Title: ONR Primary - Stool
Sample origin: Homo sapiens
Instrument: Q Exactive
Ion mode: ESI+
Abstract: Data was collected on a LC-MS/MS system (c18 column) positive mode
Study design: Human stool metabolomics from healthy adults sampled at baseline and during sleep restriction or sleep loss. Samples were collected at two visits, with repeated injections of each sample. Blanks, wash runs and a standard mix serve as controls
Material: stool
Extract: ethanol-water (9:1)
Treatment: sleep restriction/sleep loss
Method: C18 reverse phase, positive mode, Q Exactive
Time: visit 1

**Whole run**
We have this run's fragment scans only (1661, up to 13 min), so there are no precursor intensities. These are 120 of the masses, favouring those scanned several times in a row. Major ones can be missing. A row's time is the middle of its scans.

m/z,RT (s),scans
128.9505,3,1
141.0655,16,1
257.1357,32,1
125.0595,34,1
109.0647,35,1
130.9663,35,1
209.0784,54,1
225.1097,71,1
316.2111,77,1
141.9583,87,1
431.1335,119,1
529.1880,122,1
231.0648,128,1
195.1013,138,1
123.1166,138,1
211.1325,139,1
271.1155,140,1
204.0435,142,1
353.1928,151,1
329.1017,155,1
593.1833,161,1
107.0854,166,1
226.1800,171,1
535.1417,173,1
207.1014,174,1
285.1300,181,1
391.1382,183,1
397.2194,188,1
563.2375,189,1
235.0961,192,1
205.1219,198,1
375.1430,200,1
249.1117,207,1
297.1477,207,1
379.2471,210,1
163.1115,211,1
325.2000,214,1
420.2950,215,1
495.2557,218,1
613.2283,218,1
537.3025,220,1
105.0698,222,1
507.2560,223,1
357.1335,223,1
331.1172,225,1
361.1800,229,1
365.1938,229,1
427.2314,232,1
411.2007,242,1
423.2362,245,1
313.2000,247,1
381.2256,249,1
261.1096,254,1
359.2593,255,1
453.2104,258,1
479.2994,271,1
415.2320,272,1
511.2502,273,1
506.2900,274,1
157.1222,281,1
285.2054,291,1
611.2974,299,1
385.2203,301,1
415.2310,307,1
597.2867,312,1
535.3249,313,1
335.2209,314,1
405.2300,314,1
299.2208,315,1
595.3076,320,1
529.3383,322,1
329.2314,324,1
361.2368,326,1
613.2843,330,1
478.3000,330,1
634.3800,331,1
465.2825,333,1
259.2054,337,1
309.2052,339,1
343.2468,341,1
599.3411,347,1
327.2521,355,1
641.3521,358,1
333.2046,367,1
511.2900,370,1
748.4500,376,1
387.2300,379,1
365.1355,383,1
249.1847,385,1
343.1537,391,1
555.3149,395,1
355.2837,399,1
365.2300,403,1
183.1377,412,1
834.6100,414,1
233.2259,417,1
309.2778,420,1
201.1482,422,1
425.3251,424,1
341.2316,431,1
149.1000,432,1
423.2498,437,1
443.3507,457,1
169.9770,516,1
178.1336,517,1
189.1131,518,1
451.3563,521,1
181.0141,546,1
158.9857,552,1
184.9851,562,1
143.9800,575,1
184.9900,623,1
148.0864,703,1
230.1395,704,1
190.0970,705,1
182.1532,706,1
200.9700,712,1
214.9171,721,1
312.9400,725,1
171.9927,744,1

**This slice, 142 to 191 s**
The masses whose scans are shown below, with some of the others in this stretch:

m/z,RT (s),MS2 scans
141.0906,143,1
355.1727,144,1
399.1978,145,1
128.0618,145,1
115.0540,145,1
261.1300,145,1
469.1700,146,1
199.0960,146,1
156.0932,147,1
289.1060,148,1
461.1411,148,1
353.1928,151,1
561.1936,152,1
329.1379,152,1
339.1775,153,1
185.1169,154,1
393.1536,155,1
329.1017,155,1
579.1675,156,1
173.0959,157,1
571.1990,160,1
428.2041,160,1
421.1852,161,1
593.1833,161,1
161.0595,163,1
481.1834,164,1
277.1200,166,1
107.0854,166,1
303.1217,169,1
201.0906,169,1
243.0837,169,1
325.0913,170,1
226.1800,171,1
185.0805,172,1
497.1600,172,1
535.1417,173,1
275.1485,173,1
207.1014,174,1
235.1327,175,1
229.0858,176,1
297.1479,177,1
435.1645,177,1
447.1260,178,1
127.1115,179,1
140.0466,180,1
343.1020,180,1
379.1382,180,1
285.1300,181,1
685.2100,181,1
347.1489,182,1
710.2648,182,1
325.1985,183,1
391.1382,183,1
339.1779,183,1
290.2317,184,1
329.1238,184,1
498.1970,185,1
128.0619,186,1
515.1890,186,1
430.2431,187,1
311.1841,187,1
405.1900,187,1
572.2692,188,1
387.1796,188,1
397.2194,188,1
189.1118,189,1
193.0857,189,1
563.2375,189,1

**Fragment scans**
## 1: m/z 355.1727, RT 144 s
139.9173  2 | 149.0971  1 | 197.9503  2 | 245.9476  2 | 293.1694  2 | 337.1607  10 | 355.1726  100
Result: Best ion formula, uncertain: C16H28NaO7+. This scan alone may not settle the call.

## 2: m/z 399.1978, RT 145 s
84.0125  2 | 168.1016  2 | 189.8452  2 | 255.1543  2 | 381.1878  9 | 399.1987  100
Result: Mass differences fit H2O to 381.1878. Best ion formula, uncertain: C18H32NaO8+. Estimated probability 0.52.

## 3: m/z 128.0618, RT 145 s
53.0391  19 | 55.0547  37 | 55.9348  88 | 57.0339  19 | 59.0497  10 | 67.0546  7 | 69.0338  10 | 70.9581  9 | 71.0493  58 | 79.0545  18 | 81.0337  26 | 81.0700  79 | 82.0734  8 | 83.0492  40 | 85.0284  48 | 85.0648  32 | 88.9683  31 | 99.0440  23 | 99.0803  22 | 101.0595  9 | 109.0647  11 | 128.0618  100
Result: Fragments with one fitting formula: 79.0545 C6H7+, 67.0546 C5H7+.

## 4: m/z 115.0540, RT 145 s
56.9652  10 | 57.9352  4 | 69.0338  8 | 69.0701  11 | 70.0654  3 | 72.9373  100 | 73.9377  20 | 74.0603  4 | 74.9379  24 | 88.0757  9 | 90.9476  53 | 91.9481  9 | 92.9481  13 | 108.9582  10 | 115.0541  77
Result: Composition C9H7+; not identified further. This ion alone may not settle the call. Some main peaks are unassigned, so the spectrum may be mixed.

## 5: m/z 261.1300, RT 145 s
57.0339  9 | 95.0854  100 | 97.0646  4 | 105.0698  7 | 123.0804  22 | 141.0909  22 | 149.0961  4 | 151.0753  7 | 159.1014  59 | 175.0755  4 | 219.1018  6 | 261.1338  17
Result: Fragment formulas: 159.1014 C8H15O3+, 151.0753 C9H11O2+, 141.0909 C8H13O2+, 105.0698 C8H9+, 95.0854 C7H11+, 57.0339 C3H5O+. Best ion formula, uncertain: C12H21O6+. Estimated probability 0.65.
Ranked candidates for C12H20O6 [M+H]+: CC(=O)OC1C(C)(CO)OC(C)C1(C)OC(C)=O: 0.05; CC(=O)OCC1OC(C)C(OC(C)=O)C(O)C1C: 0.04; 4,7-diacetyloxy-3-methylheptanoic acid, CC(=O)OCCCC(OC(C)=O)C(C)CC(=O)O: 0.04; other: 0.87

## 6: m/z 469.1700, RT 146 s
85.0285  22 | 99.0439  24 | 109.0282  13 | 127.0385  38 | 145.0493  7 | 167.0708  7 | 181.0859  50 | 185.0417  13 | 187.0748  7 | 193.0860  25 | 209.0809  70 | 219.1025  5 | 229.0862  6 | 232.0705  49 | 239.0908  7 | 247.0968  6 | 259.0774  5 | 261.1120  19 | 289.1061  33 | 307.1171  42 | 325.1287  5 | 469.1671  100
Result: Mass differences fit C6H10O5 to 307.1171. Fragments with one fitting formula: 145.0493 C6H9O4+, 127.0385 C6H7O3+, 109.0282 C6H5O2+, 99.0439 C5H7O2+, 85.0285 C4H5O2+.

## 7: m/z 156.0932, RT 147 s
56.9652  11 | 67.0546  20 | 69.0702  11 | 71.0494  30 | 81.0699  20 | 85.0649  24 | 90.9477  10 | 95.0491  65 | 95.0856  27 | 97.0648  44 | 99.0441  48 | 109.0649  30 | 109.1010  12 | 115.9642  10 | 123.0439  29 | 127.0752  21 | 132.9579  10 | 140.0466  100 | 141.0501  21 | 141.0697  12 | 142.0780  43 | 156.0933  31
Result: Fragments with one fitting formula: 141.0697 C11H9+.

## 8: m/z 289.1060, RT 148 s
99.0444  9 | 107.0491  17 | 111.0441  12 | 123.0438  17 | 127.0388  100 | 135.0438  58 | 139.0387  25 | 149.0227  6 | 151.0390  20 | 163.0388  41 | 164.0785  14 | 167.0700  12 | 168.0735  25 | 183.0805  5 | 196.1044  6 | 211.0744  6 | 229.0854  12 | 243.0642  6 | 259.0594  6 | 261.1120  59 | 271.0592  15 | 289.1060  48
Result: Mass differences fit CO to 261.1120, C2H4O2 to 229.0854. Best ion formula, uncertain: C16H17O5+. This ion alone may not settle the call. Estimated probability 0.61.

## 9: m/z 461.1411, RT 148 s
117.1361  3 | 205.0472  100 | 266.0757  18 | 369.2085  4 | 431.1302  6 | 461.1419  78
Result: Ion C21H26NaO10+, likely [M+Na]+ of C21H26O10; structure open. Estimated probability 0.87.
Ranked candidates for C21H26O10 [M+Na]+: COc1cc(C(=O)C(CO)Oc2c(OC)cc(C(O)C(O)CO)cc2OC)ccc1O (in silico): 0.23; other: 0.77

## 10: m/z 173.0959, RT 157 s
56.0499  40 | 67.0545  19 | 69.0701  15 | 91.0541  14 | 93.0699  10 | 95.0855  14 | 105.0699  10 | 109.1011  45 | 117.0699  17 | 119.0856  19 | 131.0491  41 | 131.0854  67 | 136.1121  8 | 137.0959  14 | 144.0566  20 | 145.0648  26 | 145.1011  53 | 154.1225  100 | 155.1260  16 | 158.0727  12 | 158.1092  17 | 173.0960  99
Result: Mass differences fit CO to 145.1011, C2H4 to 145.0648, C2H2O to 131.0854, C3H6 to 131.0491. Best ion formula, uncertain: C12H13O+. Estimated probability 0.89.

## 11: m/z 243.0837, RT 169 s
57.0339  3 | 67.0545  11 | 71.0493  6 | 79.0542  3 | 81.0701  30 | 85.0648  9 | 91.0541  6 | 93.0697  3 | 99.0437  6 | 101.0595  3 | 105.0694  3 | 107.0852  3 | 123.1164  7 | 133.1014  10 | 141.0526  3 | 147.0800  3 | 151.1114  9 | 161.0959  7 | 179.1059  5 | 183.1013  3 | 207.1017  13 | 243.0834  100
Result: Fragments with one fitting formula: 91.0541 C7H7+, 85.0648 C5H9O+, 81.0701 C6H9+, 71.0493 C4H7O+, 67.0545 C5H7+.

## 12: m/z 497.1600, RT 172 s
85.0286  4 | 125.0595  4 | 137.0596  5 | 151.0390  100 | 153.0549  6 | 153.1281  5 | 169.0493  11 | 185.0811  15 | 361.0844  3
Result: Fragments with one fitting formula: 169.0493 C8H9O4+, 153.0549 C8H9O3+.

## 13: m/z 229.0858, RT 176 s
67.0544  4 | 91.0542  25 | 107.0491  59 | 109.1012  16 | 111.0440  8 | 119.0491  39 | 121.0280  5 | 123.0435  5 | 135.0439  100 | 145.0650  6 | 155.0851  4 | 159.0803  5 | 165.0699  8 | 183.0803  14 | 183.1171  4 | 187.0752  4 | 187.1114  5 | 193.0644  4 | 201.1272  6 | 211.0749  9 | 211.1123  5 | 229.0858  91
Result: Mass differences fit CH2O2 to 183.0803. [M+H]+ of C14H12O3, probably O=C1C=C(C=Cc2ccc(O)cc2)C=C(O)C1. Estimated probability 0.74. Likely class: Stilbenes.
Ranked candidates for C14H12O3 [M+H]+: O=C1C=C(C=Cc2ccc(O)cc2)C=C(O)C1: 0.74; other: 0.26

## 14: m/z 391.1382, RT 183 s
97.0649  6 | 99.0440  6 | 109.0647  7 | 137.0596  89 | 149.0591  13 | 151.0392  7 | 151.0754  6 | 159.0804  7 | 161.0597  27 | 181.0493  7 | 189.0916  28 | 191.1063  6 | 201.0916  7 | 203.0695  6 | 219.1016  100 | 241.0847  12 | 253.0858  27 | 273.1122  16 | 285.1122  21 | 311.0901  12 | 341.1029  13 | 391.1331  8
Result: Fragments: 219.1016 C13H15O3+, 189.0916 C12H13O2+, 137.0596 C8H9O2+. Ion C20H23O8+, likely [M+H]+ of C20H22O8; structure open. Estimated probability 0.73.

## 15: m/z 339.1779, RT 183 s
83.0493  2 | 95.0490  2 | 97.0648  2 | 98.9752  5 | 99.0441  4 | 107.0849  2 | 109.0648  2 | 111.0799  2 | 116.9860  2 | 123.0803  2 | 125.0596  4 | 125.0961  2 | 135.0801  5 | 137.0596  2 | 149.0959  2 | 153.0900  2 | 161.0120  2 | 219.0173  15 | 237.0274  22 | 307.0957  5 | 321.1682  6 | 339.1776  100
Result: Mass differences fit H2O to 321.1682. Best ion formula, uncertain: C16H28NaO6+. This scan alone may not settle the call.

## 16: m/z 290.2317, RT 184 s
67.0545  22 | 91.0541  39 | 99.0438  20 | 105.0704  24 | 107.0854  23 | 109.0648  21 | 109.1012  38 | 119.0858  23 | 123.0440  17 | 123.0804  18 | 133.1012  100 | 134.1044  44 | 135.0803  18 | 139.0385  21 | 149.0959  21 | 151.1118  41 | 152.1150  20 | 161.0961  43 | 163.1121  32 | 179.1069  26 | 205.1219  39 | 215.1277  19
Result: Fragments with one fitting formula: 67.0545 C5H7+.

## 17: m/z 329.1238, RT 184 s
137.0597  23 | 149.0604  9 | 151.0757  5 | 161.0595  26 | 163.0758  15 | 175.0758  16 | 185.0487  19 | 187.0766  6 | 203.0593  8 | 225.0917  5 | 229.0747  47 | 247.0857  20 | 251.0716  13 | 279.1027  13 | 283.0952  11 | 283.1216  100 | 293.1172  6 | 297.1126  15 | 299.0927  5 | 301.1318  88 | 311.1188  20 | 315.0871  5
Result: Likely metal adduct ion. Estimated probability 0.58.

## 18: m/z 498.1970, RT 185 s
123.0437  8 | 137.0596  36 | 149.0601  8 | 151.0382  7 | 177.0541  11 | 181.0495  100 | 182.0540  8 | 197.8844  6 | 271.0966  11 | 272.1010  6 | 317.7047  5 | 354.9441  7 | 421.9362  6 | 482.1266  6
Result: Fragments with one fitting formula: 137.0596 C8H9O2+, 123.0437 C7H7O2+.

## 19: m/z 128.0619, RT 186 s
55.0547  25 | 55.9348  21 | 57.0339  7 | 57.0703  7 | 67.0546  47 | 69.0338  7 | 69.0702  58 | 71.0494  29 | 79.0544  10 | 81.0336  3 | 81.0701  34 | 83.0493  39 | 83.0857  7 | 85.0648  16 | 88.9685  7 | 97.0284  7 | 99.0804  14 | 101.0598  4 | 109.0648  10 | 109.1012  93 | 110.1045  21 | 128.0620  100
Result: Fragments with one fitting formula: 67.0546 C5H7+.

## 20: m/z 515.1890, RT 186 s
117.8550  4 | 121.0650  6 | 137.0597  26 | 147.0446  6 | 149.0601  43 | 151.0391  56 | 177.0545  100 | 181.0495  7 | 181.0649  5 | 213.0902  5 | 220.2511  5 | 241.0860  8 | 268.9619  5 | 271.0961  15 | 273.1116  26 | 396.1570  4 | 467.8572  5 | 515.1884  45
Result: Ion C27H31O10+, likely [M+H]+ of C27H30O10; structure open. Estimated probability 0.80.
Ranked candidates for C27H30O10 [M+H]+: COc1cc(C(CO)C(=O)c2ccc(OC(CO)C(O)c3ccc(O)c(OC)c3)c(OC)c2)ccc1O: 0.34; other: 0.66

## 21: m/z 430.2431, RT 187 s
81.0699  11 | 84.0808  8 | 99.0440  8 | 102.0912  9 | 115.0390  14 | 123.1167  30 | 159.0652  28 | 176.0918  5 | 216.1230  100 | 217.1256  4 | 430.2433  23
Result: [M+H]+ of C21H35NO8, probably COC(=O)CCC(=O)OCCN1C(C)(C)CC(OC(=O)CCC(=O)OC)CC1(C)C. Estimated probability 0.78. Likely class: Carboxylic acids and derivatives.
Ranked candidates for C21H35NO8 [M+H]+: COC(=O)CCC(=O)OCCN1C(C)(C)CC(OC(=O)CCC(=O)OC)CC1(C)C: 0.78; other: 0.22

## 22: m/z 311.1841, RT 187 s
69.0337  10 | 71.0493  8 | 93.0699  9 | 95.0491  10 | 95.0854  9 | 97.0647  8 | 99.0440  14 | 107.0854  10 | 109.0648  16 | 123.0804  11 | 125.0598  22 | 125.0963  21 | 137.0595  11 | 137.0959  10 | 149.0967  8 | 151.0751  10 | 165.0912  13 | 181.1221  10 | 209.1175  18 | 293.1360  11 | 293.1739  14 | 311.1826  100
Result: Mass differences fit H2O to 293.1739. Formula candidates: C17H27O5+ 0.83. Assuming C17H27O5+: peaks explained: 209.1175 C12H17O3+, 125.0598 C7H9O2+, 109.0648 C7H9O+, 99.0440 C5H7O2+. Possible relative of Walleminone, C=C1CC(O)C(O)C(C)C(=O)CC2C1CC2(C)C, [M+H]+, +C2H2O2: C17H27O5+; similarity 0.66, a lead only.

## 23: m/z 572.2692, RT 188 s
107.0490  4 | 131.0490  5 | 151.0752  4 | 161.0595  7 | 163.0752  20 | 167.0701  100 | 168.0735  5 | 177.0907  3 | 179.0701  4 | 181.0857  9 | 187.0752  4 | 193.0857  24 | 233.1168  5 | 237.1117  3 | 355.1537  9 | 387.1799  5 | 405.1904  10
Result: Fragment formulas: 193.0857 C11H13O3+, 167.0701 C9H11O3+. Tentatively Ssioriside, COc1cc(CC(CO)C(COC2OCC(O)C(O)C2O)Cc2cc(OC)c(O)c(OC)c2)cc(OC)c1O or a related isomer (C27H38O12, [M+NH4]+). Estimated probability 0.69. Likely class: Lignan glycosides.

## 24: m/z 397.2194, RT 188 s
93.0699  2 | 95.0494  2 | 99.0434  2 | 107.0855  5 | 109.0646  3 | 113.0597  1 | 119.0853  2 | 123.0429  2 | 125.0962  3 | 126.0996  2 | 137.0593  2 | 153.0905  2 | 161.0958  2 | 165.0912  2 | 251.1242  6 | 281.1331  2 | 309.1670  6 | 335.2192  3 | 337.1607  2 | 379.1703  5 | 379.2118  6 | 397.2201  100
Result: Best ion formula, uncertain: C19H34NaO7+. This scan alone may not settle the call. Estimated probability 0.72.

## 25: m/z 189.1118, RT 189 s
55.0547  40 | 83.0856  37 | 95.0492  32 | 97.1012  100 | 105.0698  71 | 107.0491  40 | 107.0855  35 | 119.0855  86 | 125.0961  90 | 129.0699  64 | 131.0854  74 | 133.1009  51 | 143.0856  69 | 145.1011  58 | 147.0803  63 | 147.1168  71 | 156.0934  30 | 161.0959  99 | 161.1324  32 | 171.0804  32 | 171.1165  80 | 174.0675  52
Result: Best ion formula, uncertain: C9H17O4+. Possibly formed in the source.

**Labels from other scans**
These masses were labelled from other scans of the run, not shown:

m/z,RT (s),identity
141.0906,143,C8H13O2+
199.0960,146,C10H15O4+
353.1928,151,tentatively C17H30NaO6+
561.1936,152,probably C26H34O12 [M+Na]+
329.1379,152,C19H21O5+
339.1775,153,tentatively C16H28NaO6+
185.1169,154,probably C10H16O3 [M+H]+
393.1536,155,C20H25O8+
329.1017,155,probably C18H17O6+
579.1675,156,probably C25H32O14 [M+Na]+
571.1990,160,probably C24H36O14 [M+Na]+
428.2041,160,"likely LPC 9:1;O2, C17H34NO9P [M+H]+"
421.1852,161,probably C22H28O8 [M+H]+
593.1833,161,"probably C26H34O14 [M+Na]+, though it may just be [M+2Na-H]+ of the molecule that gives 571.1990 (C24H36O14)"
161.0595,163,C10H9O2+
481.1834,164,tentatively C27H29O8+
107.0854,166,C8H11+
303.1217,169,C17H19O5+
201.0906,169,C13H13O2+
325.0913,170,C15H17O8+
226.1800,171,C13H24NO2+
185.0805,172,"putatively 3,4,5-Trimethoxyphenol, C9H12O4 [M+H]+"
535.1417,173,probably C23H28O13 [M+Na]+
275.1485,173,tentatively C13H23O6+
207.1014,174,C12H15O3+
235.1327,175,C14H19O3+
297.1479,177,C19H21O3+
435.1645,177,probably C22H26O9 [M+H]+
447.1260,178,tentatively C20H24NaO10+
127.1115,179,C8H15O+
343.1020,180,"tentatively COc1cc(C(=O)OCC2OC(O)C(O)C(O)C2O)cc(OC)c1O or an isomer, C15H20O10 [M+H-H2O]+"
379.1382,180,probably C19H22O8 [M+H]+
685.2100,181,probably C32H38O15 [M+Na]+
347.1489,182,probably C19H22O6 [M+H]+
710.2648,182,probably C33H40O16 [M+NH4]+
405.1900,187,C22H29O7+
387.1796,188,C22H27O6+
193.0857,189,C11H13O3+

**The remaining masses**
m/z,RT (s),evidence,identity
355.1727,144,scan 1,tentatively C16H28NaO7+
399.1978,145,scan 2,tentatively C18H32NaO8+
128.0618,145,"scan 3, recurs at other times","unknown (perhaps background, or a peak's tail)"
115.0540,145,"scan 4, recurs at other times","probably C9H7+ (the spectrum may be mixed) (perhaps background, or a peak's tail)"
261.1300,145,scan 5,tentatively C12H21O6+
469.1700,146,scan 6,unknown
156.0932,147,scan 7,unknown
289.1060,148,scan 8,tentatively C16H17O5+
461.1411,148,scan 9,probably C21H26O10 [M+Na]+
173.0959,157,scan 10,tentatively C12H13O+
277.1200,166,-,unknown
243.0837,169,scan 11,unknown
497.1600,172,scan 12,unknown
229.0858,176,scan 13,"likely O=C1C=C(C=Cc2ccc(O)cc2)C=C(O)C1, C14H12O3 [M+H]+"
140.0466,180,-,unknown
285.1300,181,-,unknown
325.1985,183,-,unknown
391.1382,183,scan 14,probably C20H22O8 [M+H]+
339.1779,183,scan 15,tentatively C16H28NaO6+
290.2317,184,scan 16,unknown
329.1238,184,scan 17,probably a metal adduct ion
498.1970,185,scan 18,unknown
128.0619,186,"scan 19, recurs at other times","unknown (perhaps background, or a peak's tail)"
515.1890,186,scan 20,probably C27H30O10 [M+H]+
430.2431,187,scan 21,"likely COC(=O)CCC(=O)OCCN1C(C)(C)CC(OC(=O)CCC(=O)OC)CC1(C)C, C21H35NO8 [M+H]+, usually a lab contaminant"
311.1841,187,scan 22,unknown
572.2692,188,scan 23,"tentatively Ssioriside or an isomer, C27H38O12 [M+NH4]+"
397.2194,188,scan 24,tentatively C19H34NaO7+
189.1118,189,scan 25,tentatively C9H17O4+
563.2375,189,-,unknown